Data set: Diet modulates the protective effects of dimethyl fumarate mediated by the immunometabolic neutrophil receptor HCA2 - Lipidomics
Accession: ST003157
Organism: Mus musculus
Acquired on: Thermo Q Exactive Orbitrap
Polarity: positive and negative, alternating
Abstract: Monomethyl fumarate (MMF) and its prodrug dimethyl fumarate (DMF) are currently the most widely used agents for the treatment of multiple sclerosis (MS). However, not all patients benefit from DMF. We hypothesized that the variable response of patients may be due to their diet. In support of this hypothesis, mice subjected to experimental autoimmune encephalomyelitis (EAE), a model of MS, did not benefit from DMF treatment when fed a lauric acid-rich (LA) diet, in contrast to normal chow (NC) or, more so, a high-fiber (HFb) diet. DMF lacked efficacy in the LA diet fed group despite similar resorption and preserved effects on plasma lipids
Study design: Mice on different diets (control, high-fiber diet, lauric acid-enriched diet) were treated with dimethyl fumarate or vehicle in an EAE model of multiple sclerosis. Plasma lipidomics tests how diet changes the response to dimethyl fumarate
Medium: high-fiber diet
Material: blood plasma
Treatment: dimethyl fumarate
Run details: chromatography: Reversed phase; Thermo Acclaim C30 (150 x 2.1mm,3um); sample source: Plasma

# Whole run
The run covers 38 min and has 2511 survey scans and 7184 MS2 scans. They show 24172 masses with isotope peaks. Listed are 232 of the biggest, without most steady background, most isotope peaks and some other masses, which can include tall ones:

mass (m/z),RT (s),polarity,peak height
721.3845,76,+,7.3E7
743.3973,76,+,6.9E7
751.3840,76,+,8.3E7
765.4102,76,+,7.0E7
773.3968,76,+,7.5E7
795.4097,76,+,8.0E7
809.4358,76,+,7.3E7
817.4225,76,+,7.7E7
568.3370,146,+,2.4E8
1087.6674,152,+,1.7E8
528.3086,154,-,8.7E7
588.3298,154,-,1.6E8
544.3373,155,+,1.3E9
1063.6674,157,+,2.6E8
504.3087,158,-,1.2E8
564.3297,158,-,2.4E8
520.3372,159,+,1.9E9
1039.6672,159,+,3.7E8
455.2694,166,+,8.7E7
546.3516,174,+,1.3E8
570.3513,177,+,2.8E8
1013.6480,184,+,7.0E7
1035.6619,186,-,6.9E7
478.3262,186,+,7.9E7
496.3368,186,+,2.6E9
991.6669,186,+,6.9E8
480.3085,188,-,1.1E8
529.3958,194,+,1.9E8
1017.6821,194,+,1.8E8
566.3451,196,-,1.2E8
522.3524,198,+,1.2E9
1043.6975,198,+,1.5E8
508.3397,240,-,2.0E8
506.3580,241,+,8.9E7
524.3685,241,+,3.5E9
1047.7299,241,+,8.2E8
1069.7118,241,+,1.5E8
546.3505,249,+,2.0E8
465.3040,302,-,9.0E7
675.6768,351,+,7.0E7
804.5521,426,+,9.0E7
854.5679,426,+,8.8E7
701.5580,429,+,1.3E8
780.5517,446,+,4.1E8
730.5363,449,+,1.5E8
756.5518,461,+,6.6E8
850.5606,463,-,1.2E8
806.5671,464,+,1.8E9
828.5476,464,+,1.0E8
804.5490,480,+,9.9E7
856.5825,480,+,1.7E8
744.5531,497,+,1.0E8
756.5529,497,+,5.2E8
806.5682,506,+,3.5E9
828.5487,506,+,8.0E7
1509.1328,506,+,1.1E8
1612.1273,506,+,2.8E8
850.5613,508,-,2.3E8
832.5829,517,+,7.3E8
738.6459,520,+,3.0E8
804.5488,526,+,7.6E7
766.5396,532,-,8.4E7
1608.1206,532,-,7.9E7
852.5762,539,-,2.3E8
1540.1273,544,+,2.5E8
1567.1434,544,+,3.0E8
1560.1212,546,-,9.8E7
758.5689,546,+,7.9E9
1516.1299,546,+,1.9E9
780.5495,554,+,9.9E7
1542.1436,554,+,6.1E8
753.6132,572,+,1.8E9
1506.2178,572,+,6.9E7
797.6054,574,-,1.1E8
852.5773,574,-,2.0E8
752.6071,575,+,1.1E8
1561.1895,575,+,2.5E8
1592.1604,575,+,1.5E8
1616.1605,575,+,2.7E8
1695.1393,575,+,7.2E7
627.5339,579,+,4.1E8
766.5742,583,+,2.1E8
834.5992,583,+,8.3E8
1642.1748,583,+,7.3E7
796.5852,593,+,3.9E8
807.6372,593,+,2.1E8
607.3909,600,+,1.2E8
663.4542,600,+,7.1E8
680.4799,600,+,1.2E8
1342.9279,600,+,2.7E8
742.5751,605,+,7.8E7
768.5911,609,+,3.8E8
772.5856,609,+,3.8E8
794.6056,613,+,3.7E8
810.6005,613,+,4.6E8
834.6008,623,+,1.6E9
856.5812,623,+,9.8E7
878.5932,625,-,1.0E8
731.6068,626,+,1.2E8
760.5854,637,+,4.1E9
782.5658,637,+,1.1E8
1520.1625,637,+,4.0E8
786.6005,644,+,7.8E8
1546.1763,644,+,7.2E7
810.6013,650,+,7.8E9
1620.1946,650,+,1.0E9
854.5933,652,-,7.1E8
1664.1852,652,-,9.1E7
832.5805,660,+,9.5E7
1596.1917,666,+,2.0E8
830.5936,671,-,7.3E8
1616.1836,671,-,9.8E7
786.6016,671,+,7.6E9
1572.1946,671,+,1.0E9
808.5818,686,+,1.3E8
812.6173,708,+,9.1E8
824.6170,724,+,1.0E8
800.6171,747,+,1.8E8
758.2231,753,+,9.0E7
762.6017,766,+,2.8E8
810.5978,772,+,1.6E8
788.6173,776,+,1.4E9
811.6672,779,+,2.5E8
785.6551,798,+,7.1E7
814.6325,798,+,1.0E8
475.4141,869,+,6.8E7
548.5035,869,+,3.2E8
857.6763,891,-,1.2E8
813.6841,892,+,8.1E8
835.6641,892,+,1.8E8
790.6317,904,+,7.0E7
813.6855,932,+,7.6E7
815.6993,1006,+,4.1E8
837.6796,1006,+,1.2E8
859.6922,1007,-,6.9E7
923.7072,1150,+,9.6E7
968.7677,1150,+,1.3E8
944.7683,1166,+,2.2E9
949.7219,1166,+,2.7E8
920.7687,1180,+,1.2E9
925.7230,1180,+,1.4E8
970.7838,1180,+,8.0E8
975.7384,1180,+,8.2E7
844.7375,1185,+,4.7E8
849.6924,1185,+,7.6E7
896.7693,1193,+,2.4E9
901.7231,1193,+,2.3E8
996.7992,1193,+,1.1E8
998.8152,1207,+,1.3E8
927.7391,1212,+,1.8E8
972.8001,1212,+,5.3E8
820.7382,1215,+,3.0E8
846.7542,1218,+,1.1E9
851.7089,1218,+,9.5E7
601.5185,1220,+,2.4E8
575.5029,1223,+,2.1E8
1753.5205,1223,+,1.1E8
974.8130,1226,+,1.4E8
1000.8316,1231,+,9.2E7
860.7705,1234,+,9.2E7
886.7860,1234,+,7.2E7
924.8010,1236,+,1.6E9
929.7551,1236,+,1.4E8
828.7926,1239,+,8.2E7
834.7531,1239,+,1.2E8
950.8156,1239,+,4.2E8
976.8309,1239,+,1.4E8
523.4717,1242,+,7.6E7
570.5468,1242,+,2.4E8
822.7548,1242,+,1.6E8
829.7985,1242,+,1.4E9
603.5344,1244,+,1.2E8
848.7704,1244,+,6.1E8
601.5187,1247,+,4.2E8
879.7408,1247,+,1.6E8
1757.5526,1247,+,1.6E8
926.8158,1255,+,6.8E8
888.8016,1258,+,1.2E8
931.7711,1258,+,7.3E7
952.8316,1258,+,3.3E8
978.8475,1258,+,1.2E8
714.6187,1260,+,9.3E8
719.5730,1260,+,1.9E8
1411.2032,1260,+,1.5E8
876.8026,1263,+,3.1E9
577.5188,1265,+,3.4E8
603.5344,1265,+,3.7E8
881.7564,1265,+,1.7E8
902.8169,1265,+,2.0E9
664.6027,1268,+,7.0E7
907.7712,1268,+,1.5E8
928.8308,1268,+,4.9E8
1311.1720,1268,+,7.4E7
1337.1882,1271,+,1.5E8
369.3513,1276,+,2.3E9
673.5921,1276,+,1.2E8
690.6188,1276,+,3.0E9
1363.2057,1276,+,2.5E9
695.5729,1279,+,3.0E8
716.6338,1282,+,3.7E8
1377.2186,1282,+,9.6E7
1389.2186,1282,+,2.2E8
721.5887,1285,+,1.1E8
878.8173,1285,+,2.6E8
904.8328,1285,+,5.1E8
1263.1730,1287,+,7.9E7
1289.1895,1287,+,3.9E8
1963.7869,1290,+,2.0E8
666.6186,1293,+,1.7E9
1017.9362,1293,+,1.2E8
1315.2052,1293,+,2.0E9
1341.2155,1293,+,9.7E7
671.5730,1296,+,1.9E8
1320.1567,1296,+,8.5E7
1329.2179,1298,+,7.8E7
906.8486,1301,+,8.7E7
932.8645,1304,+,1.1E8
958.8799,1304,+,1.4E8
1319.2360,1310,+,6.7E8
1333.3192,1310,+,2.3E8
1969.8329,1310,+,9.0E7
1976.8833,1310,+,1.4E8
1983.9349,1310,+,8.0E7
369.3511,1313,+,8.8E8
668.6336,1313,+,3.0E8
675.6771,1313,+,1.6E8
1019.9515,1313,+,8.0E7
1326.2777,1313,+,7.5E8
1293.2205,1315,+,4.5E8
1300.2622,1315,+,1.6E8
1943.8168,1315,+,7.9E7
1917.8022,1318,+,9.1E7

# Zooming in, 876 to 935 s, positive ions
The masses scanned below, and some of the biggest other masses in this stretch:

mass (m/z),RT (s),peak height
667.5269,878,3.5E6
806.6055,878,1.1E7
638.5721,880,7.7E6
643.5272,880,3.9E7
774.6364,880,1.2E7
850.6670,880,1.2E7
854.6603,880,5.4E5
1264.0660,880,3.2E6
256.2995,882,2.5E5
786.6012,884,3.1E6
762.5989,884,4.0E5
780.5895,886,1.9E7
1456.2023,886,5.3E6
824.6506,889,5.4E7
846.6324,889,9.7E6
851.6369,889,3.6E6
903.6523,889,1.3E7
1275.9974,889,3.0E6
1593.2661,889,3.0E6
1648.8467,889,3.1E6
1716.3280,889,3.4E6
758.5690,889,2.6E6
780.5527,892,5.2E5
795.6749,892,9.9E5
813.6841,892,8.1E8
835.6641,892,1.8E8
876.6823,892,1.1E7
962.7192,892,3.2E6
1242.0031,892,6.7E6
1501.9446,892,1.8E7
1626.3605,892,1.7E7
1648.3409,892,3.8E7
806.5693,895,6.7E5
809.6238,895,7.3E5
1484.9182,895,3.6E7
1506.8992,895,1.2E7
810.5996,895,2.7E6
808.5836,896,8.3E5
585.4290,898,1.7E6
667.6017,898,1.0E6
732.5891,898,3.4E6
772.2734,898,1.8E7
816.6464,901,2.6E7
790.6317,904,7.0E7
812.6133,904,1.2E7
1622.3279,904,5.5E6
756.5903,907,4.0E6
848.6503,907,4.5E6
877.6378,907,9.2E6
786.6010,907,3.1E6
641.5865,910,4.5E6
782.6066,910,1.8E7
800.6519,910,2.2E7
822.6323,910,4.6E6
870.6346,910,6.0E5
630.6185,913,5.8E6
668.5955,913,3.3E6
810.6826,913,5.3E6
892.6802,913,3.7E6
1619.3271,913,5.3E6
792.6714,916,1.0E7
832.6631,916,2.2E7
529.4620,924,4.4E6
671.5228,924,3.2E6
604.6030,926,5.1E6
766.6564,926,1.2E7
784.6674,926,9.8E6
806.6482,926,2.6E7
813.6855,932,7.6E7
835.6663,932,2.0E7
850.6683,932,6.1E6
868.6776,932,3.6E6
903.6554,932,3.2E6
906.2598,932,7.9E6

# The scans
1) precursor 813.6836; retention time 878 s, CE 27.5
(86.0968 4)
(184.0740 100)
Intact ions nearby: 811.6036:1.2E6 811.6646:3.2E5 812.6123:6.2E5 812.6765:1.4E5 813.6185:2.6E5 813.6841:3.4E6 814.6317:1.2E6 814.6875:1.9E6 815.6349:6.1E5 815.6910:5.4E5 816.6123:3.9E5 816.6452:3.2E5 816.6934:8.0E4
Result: Fragments are those of a sphingomyelin. Mass fits SM 42:2;O2, C47H93N2O6P, as [M+H]+.
Peak formulas, by exact mass:
184.0740 = C5H15NO4P+

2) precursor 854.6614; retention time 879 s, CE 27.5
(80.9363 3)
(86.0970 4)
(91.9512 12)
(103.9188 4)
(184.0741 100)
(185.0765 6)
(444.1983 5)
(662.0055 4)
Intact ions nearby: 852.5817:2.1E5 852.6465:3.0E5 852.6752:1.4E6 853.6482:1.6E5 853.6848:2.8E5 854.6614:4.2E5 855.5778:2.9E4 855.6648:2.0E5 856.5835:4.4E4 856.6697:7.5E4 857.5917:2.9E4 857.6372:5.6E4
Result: Ion formula probably C49H93NO8P+. Confidence 0.85.
Peak formulas, by exact mass:
86.0970 = C5H12N+
184.0741 = C5H15NO4P+

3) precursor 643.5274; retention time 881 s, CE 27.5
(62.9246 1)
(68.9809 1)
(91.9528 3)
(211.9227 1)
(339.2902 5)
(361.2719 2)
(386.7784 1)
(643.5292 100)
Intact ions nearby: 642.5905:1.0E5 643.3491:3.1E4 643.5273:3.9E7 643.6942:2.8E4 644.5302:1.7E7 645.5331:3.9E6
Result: Ion formula probably C41H71O5+. A better scan would help confirm this.

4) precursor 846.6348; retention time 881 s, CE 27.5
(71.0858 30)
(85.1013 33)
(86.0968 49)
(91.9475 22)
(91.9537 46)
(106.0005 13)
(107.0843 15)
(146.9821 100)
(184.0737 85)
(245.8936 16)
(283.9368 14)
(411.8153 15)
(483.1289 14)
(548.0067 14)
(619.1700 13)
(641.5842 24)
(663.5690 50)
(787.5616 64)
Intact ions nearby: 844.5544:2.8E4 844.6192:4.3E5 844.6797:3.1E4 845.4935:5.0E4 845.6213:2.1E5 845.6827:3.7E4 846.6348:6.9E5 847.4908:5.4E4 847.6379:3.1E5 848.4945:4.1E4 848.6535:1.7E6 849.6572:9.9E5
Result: Ion formula probably C48H90NNaO7P+. This spectrum alone may not be enough to confirm it. Confidence 0.76.
Peak formulas, by exact mass:
71.0858 = C5H11+
85.1013 = C6H13+
86.0968 = C5H12N+
146.9821 = C2H5NaO4P+
787.5616 = C45H81NaO7P+

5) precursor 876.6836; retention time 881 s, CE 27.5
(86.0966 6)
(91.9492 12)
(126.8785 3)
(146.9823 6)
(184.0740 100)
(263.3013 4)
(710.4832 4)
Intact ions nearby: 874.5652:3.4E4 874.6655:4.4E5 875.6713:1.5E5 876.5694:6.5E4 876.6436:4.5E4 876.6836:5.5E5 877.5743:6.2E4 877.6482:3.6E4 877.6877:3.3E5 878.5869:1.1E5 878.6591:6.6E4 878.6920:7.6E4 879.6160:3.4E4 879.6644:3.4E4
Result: C52H95NO7P+; most likely C52H94NO7P as [M+H]+. No structure assigned. A better scan would help confirm this. Confidence 0.87.
Peak formulas, by exact mass:
86.0966 = C5H12N+
184.0740 = C5H15NO4P+

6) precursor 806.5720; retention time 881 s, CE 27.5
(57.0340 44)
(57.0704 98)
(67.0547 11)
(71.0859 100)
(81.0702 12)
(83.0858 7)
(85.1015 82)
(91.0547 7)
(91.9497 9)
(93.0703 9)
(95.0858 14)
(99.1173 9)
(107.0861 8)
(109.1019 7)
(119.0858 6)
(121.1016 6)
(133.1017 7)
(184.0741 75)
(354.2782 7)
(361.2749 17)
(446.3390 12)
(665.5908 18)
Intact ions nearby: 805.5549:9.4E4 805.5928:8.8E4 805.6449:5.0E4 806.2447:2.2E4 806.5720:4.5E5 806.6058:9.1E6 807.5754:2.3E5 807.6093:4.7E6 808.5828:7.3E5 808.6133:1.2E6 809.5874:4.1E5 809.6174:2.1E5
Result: Tentatively the lipid PC 38:6 (C46H80NO8P, [M+H]+). Confidence 0.67. The spectrum may be mixed.
Peak formulas, by exact mass:
57.0340 = C3H5O+
57.0704 = C4H9+
67.0547 = C5H7+
71.0859 = C5H11+
81.0702 = C6H9+
83.0858 = C6H11+
85.1015 = C6H13+
91.0547 = C7H7+
93.0703 = C7H9+
95.0858 = C7H11+
99.1173 = C7H15+
107.0861 = C8H11+
109.1019 = C8H13+
119.0858 = C9H11+
121.1016 = C9H13+
133.1017 = C10H13+
184.0741 = C5H15NO4P+
361.2749 = C23H37O3+
446.3390 = C24H49NO4P+
665.5908 = C45H77O3+

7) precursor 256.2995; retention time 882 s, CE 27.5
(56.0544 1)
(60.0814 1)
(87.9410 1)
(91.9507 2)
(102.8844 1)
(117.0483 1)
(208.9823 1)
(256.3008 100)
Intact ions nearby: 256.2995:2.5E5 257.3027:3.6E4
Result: Ion formula probably C17H38N+.

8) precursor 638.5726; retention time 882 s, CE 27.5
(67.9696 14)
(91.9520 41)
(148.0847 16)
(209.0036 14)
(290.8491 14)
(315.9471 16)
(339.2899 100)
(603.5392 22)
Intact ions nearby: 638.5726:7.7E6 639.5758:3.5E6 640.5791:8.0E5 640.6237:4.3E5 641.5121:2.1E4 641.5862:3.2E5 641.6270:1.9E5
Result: Lipid: DG 18:1_18:1 (C39H72O5, [M+NH4]+).
Peak formulas, by exact mass:
339.2899 = C21H39O3+
603.5392 = C39H71O4+

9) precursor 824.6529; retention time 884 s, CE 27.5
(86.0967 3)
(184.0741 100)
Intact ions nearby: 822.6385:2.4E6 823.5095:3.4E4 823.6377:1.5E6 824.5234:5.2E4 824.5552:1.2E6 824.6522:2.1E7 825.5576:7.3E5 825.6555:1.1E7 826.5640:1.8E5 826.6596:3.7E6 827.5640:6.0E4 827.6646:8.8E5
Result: Lipid PC O-40:4 (C48H90NO7P, [M+H]+); chains and positions are not fixed. Confidence 0.93.
Peak formulas, by exact mass:
184.0741 = C5H15NO4P+

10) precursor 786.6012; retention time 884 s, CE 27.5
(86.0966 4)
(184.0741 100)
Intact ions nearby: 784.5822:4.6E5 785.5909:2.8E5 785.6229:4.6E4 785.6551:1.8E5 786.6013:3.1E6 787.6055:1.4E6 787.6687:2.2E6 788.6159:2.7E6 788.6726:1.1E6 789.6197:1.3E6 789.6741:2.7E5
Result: The ion is C44H85NO8P+. Confidence 1.00. Likely class: Glycerophospholipids.
Peak formulas, by exact mass:
184.0741 = C5H15NO4P+

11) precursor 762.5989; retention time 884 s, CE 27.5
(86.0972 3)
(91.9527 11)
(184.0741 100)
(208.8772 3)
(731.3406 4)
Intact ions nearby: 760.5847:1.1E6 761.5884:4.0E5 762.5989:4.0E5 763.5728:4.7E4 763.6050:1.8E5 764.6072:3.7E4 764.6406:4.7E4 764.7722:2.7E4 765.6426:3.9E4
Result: [M+H]+ of PC 34:0, C42H84NO8P (rule-based lipid annotation).
Peak formulas, by exact mass:
184.0741 = C5H15NO4P+

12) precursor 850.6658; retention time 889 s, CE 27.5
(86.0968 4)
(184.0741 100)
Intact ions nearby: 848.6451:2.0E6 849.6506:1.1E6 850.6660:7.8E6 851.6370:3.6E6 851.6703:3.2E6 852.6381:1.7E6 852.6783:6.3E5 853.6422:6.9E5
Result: Lipid: PC O-42:5 (C50H92NO7P, [M+H]+). Only the total of carbons and double bonds is known.
Peak formulas, by exact mass:
86.0968 = C5H12N+
184.0741 = C5H15NO4P+

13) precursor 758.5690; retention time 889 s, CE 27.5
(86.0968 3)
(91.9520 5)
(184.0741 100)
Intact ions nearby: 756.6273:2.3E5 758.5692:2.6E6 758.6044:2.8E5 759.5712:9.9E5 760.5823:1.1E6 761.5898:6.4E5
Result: Lipid: PC 34:2 (C42H80NO8P, [M+H]+).
Peak formulas, by exact mass:
184.0741 = C5H15NO4P+

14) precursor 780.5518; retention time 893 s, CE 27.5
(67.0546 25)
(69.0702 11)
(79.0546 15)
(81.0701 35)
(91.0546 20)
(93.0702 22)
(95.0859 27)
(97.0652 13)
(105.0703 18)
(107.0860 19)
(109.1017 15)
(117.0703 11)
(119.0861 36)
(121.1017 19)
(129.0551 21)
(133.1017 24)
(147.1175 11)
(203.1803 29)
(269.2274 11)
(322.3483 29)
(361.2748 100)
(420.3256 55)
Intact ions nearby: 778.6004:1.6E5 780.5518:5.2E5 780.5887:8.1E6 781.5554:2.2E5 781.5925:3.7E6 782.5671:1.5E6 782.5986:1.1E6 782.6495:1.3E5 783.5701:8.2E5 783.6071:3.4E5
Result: Lipid PC 34:2 (C42H80NO8P, [M+Na]+); chains and positions are not fixed. Another ion of the same compound would help confirm this. Confidence 0.92.
Peak formulas, by exact mass:
67.0546 = C5H7+
69.0702 = C5H9+
79.0546 = C6H7+
81.0701 = C6H9+
91.0546 = C7H7+
93.0702 = C7H9+
95.0859 = C7H11+
97.0652 = C6H9O+
105.0703 = C8H9+
107.0860 = C8H11+
109.1017 = C8H13+
117.0703 = C9H9+
119.0861 = C9H11+
121.1017 = C9H13+
129.0551 = C6H9O3+
133.1017 = C10H13+
147.1175 = C11H15+
203.1803 = C15H23+
269.2274 = C20H29+
322.3483 = C22H44N+

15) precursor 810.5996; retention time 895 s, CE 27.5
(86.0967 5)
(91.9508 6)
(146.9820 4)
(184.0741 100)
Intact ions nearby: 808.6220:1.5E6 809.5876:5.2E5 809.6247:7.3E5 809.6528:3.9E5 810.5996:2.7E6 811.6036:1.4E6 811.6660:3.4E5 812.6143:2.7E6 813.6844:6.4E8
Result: C46H85NO8P+; most likely C46H84NO8P as [M+H]+. No structure assigned. Confidence 0.94. Likely class: Glycerophospholipids.
Peak formulas, by exact mass:
86.0967 = C5H12N+
184.0741 = C5H15NO4P+

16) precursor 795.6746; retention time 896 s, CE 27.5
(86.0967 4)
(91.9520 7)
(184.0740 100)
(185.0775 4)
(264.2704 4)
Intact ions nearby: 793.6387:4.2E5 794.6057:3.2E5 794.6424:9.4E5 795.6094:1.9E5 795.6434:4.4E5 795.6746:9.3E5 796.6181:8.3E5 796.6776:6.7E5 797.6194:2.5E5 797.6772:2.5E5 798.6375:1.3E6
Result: Ion formula probably C47H92N2O5P+. Another ion of the same compound would help confirm this. Confidence 0.86.
Peak formulas, by exact mass:
86.0967 = C5H12N+
184.0740 = C5H15NO4P+
264.2704 = C18H34N+

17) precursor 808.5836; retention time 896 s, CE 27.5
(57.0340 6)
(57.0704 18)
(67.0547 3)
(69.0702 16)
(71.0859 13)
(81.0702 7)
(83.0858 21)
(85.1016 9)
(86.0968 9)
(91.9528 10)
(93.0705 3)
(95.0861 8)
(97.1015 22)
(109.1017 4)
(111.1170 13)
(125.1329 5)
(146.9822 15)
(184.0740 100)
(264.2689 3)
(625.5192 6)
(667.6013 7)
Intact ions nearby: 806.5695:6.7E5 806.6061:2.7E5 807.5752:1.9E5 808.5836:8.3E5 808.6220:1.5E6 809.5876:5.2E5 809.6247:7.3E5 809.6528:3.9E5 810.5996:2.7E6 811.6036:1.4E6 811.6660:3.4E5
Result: Lipid PC 38:5 (C46H82NO8P, [M+H]+); chains and positions are not fixed. Confidence 0.93.
Peak formulas, by exact mass:
57.0340 = C3H5O+
57.0704 = C4H9+
69.0702 = C5H9+
71.0859 = C5H11+
81.0702 = C6H9+
83.0858 = C6H11+
85.1016 = C6H13+
86.0968 = C5H12N+
95.0861 = C7H11+
97.1015 = C7H13+
109.1017 = C8H13+
111.1170 = C8H15+
125.1329 = C9H17+
184.0740 = C5H15NO4P+

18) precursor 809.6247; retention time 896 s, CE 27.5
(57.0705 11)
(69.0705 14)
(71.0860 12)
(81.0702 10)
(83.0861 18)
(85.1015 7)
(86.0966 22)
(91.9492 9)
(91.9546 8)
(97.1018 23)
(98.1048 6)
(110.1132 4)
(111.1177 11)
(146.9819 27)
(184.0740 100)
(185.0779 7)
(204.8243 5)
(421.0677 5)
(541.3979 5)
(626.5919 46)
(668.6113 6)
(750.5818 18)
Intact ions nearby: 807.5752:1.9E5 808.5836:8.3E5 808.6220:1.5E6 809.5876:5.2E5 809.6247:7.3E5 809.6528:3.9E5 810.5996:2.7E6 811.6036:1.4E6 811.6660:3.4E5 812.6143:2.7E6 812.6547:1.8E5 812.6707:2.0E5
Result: Small ions: 111.1177 C8H15+, 97.1018 C7H13+, 86.0966 C5H12N+, 85.1015 C6H13+, 83.0861 C6H11+, 81.0702 C6H9+, 71.0860 C5H11+, 69.0705 C5H9+, 57.0705 C4H9+. The spectrum may be mixed.

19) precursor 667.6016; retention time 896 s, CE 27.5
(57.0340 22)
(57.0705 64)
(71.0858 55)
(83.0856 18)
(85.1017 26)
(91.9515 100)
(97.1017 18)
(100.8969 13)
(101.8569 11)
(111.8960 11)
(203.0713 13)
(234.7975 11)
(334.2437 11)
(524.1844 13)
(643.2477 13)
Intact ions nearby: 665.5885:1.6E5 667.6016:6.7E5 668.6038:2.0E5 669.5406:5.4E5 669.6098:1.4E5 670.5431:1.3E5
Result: Ion formula probably C45H79O3+. Confidence 0.65.
Peak formulas, by exact mass:
57.0340 = C3H5O+
57.0705 = C4H9+
71.0858 = C5H11+
83.0856 = C6H11+
85.1017 = C6H13+
97.1017 = C7H13+
203.0713 = C12H11O3+

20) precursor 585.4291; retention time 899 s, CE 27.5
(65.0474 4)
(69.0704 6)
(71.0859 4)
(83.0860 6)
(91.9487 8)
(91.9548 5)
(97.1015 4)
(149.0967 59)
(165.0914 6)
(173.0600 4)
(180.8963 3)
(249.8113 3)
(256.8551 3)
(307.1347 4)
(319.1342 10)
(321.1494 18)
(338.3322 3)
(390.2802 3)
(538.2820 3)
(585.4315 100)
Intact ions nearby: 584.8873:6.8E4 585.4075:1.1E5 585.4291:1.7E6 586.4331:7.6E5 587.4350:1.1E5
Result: Ion formula probably C40H57O3+. Confidence 0.70. Likely class: Prenol lipids. A better scan would help confirm this.
Peak formulas, by exact mass:
69.0704 = C5H9+
71.0859 = C5H11+
83.0860 = C6H11+
97.1015 = C7H13+
149.0967 = C10H13O+
165.0914 = C10H13O2+
173.0600 = C11H9O2+
307.1347 = C20H19O3+
319.1342 = C21H19O3+
321.1494 = C21H21O3+
585.4315 = precursor
Candidates for C40H56O3 [M+H]+, with the chance of each:
29% capsanthin, CC(C=CC=C(C)C=CC(=O)C1(C)CC(O)CC1(C)C)=CC=CC=C(C)C=CC=C(C)C=CC1=C(C)CC(O)CC1(C)C
71% not listed

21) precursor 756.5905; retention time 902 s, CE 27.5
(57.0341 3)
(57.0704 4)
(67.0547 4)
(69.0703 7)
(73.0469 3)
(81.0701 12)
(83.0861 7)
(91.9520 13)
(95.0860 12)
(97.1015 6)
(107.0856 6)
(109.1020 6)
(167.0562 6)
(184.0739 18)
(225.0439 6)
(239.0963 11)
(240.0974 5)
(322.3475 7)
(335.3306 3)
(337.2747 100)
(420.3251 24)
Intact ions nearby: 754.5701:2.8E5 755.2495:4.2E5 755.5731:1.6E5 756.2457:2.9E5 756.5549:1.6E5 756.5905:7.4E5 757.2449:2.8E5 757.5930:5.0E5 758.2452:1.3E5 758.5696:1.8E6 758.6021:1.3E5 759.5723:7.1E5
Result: The ion is C43H83NO7P+. Confidence 1.00. Likely class: Glycerophospholipids.
Peak formulas, by exact mass:
57.0704 = C4H9+
69.0703 = C5H9+
81.0701 = C6H9+
83.0861 = C6H11+
95.0860 = C7H11+
97.1015 = C7H13+
107.0856 = C8H11+
109.1020 = C8H13+
184.0739 = C5H15NO4P+
239.0963 = C15H13NO2+•
322.3475 = C22H44N+
337.2747 = C21H37O3+
420.3251 = C22H47NO4P+

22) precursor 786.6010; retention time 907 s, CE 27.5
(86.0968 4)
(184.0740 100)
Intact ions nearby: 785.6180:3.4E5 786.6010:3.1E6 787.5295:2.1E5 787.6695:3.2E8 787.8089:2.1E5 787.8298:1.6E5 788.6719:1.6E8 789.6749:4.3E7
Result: The ion is C44H85NO8P+. Confidence 1.00. Likely class: Glycerophospholipids.
Peak formulas, by exact mass:
184.0740 = C5H15NO4P+

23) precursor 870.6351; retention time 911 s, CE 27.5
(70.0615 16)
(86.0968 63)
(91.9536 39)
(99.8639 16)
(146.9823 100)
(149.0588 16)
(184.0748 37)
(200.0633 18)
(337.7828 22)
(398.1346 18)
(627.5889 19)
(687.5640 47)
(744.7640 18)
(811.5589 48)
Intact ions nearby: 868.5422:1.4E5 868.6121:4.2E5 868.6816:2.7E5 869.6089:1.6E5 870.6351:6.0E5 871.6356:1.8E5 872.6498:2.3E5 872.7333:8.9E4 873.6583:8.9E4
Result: Likely the lipid PC O-42:6 (C50H90NO7P, [M+Na]+). Another ion of the same compound would help confirm this. Confidence 0.77.
Peak formulas, by exact mass:
86.0968 = C5H12N+
146.9823 = C2H5NaO4P+
149.0588 = C7H10NaO2+
811.5589 = C47H81NaO7P+

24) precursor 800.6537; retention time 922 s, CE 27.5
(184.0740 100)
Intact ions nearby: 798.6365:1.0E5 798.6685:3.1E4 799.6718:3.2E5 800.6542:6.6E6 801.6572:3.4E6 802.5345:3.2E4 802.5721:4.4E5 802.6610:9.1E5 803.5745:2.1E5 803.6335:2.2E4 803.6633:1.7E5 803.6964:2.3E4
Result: Lipid: PC O-38:2 (C46H90NO7P, [M+H]+). Only the total of carbons and double bonds is known.
Peak formulas, by exact mass:
184.0740 = C5H15NO4P+

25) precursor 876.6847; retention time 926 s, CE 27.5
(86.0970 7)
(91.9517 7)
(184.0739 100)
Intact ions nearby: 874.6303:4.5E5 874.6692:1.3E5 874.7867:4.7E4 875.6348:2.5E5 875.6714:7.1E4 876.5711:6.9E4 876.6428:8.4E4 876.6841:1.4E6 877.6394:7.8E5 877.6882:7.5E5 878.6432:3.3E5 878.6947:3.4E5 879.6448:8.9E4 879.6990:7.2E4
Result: C52H95NO7P+; most likely C52H94NO7P as [M+H]+. No structure assigned. Confidence 0.80. Likely class: Glycerophospholipids.
Peak formulas, by exact mass:
86.0970 = C5H12N+
184.0739 = C5H15NO4P+

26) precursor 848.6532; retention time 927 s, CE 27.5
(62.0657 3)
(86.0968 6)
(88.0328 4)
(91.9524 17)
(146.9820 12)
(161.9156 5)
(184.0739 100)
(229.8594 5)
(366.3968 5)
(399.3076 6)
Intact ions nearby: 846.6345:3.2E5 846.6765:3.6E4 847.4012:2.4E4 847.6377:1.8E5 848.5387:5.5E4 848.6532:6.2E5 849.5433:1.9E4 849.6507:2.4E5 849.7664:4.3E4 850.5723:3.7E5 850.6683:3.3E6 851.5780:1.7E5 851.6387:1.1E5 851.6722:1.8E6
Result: This mass peaks at the same time as that of scan 23, and together they fit one molecule, C50H90NO7P, as [M+Na]+ there and [M+H]+ here. That would make the ion C50H91NO7P+.
Peak formulas, by exact mass:
86.0968 = C5H12N+
184.0739 = C5H15NO4P+
399.3076 = C30H39+

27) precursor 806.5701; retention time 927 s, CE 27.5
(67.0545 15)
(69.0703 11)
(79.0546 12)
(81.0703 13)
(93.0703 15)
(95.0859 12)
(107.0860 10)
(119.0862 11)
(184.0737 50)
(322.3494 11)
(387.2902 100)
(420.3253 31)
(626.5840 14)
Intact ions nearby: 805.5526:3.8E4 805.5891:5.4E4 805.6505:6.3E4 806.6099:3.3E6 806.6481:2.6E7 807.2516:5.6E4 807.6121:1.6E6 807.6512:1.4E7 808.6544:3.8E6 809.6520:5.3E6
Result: Likely the lipid PC 38:6 (C46H81NO8P, [M]+). Confidence 0.71. The spectrum may be mixed.
Peak formulas, by exact mass:
67.0545 = C5H7+
69.0703 = C5H9+
79.0546 = C6H7+
81.0703 = C6H9+
93.0703 = C7H9+
95.0859 = C7H11+
107.0860 = C8H11+
119.0862 = C9H11+
184.0737 = C5H15NO4P+
322.3494 = C22H44N+
387.2902 = C25H39O3+

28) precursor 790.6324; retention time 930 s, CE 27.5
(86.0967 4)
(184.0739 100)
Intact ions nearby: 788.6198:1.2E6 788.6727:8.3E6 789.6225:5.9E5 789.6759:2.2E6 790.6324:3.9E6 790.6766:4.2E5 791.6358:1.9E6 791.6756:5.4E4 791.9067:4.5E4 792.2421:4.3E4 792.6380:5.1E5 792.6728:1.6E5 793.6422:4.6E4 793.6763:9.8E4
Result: [M+H]+ of PC 36:0, C44H88NO8P (rule-based lipid annotation).
Peak formulas, by exact mass:
184.0739 = C5H15NO4P+

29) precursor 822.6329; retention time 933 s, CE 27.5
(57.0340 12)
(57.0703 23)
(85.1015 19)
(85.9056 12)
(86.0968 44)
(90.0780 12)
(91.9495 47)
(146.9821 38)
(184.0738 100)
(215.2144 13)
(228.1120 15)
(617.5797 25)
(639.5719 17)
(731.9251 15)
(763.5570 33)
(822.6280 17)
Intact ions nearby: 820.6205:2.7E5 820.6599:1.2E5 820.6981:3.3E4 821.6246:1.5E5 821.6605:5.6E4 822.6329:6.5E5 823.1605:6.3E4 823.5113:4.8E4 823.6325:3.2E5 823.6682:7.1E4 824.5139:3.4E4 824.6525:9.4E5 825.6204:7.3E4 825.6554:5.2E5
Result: Comes out with scan 24, and together they fit one molecule, C46H90NO7P, as [M+H]+ there and [M+Na]+ here. The ion is then C46H90NNaO7P+.
Peak formulas, by exact mass:
57.0340 = C3H5O+
57.0703 = C4H9+
85.1015 = C6H13+
86.0968 = C5H12N+
146.9821 = C2H5NaO4P+
822.6280 = precursor

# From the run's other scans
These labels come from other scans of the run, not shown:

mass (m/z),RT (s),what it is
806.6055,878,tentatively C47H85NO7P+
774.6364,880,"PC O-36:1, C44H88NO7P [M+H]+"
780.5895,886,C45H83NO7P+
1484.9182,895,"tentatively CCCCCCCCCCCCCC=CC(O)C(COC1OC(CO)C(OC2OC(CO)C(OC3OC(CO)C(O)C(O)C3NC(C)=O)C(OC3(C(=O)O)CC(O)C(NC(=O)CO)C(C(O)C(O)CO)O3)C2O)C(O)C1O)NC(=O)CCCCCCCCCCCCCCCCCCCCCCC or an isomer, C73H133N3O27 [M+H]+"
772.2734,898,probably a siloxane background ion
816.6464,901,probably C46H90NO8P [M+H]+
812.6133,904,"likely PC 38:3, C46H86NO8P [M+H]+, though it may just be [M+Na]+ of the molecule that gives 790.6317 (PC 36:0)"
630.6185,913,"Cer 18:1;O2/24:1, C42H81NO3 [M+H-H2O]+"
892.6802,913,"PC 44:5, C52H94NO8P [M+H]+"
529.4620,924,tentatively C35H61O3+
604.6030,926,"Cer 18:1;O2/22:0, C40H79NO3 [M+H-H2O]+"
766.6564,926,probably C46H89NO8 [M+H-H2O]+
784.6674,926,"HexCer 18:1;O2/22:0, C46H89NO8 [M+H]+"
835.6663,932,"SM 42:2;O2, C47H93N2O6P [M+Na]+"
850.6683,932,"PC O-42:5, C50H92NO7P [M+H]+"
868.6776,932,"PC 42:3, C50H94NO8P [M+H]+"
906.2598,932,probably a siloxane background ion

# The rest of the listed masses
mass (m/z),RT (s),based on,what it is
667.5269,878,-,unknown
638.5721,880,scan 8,"DG 18:1_18:1, C39H72O5 [M+NH4]+"
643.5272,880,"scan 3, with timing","tentatively C41H71O5+, though it may just be [M+Na]+ of the molecule that gives 638.5721 (DG 18:1_18:1)"
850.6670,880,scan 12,"PC O-42:5, C50H92NO7P [M+H]+"
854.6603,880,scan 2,tentatively C49H93NO8P+
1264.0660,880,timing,probably [2M+Na]+ of the molecule that gives 638.5721 (DG 18:1_18:1)
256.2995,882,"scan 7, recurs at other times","tentatively C17H38N+ (perhaps background, or a peak's tail)"
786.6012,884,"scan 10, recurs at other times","C44H85NO8P+ (perhaps background, or a peak's tail)"
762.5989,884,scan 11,"PC 34:0, C42H84NO8P [M+H]+"
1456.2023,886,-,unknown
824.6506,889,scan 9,"PC O-40:4, C48H90NO7P [M+H]+"
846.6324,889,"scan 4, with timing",probably [M+Na]+ of the molecule that gives 824.6506 (PC O-40:4)
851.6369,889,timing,probably [M+K]+ of the molecule that gives 813.6841 (SM 42:2;O2)
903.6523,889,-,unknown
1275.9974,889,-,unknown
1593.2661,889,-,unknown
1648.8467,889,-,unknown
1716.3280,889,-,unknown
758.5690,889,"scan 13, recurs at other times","PC 34:2, C42H80NO8P [M+H]+ (perhaps background, or a peak's tail)"
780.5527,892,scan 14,"likely PC 34:2, C42H80NO8P [M+Na]+"
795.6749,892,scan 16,tentatively C47H92N2O5P+
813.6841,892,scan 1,"SM 42:2;O2, C47H93N2O6P [M+H]+"
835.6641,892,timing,probably [M+Na]+ of the molecule that gives 813.6841 (SM 42:2;O2)
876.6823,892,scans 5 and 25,probably C52H94NO7P [M+H]+
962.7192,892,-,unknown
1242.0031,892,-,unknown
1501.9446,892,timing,probably [M+NH4]+ of the molecule that gives 1484.9182 (C73H133N3O27)
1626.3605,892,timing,probably [2M+H]+ of the molecule that gives 813.6841 (SM 42:2;O2)
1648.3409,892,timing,probably [2M+Na]+ of the molecule that gives 813.6841 (SM 42:2;O2)
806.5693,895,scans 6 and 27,"likely PC 38:6, C46H81NO8P [M]+ (the spectrum may be mixed)"
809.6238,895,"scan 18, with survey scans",probably an isotope peak of 808.6213
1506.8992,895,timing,probably [M+Na]+ of the molecule that gives 1484.9182 (C73H133N3O27)
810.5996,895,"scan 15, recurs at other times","probably C46H84NO8P [M+H]+ (perhaps background, or a peak's tail)"
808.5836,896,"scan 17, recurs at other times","PC 38:5, C46H82NO8P [M+H]+ (perhaps background, or a peak's tail)"
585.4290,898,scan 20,tentatively C40H57O3+
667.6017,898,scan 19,tentatively C45H79O3+
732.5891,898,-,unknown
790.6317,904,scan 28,"PC 36:0, C44H88NO8P [M+H]+"
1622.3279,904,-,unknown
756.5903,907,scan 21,C43H83NO7P+
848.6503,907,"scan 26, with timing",probably [M+H]+ of the molecule that gives 870.6346 (likely PC O-42:6)
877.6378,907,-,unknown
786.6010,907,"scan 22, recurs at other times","C44H85NO8P+ (perhaps background, or a peak's tail)"
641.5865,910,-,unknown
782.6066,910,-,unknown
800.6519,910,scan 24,"PC O-38:2, C46H90NO7P [M+H]+"
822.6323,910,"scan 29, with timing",probably [M+Na]+ of the molecule that gives 800.6519 (PC O-38:2)
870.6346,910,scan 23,"likely PC O-42:6, C50H90NO7P [M+Na]+"
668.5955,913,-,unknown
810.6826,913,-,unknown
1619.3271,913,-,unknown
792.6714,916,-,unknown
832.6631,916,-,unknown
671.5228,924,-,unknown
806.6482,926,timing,probably [M+Na]+ of the molecule that gives 784.6674 (HexCer 18:1;O2/22:0)
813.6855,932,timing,probably [M+H]+ of the molecule that gives 835.6663 (SM 42:2;O2)
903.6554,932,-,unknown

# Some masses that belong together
- At 880 s, 2 masses probably come from one molecule, DG 18:1_18:1 (C39H72O5): 638.5721 [M+NH4]+ and 1264.0660 [2M+Na]+.
- At 889 s, 2 masses probably come from one molecule, PC O-40:4 (C48H90NO7P): 824.6506 [M+H]+ and 846.6324 [M+Na]+.
- At 892 s, 5 masses probably come from one molecule, SM 42:2;O2 (C47H93N2O6P): 813.6841 [M+H]+, 835.6641 [M+Na]+, 851.6369 [M+K]+, 1626.3605 [2M+H]+ and 1648.3409 [2M+Na]+.
- At 895 s, 3 masses probably come from one molecule, tentatively CCCCCCCCCCCCCC=CC(O)C(COC1OC(CO)C(OC2OC(CO)C(OC3OC(CO)C(O)C(O)C3NC(C)=O)C(OC3(C(=O)O)CC(O)C(NC(=O)CO)C(C(O)C(O)CO)O3)C2O)C(O)C1O)NC(=O)CCCCCCCCCCCCCCCCCCCCCCC or an isomer (C73H133N3O27): 1484.9182 [M+H]+, 1506.8992 [M+Na]+ and 1501.9446 [M+NH4]+.
- At 910 s, 2 masses probably come from one molecule, PC O-38:2 (C46H90NO7P): 800.6519 [M+H]+ and 822.6323 [M+Na]+.
- At 910 s, 2 masses probably come from one molecule, likely PC O-42:6 (C50H90NO7P): 870.6346 [M+Na]+ and 848.6503 [M+H]+.
- At 926 s, 2 masses probably come from one molecule, HexCer 18:1;O2/22:0 (C46H89NO8): 784.6674 [M+H]+ and 806.6482 [M+Na]+.
- At 932 s, 2 masses probably come from one molecule, SM 42:2;O2 (C47H93N2O6P): 835.6663 [M+Na]+ and 813.6855 [M+H]+.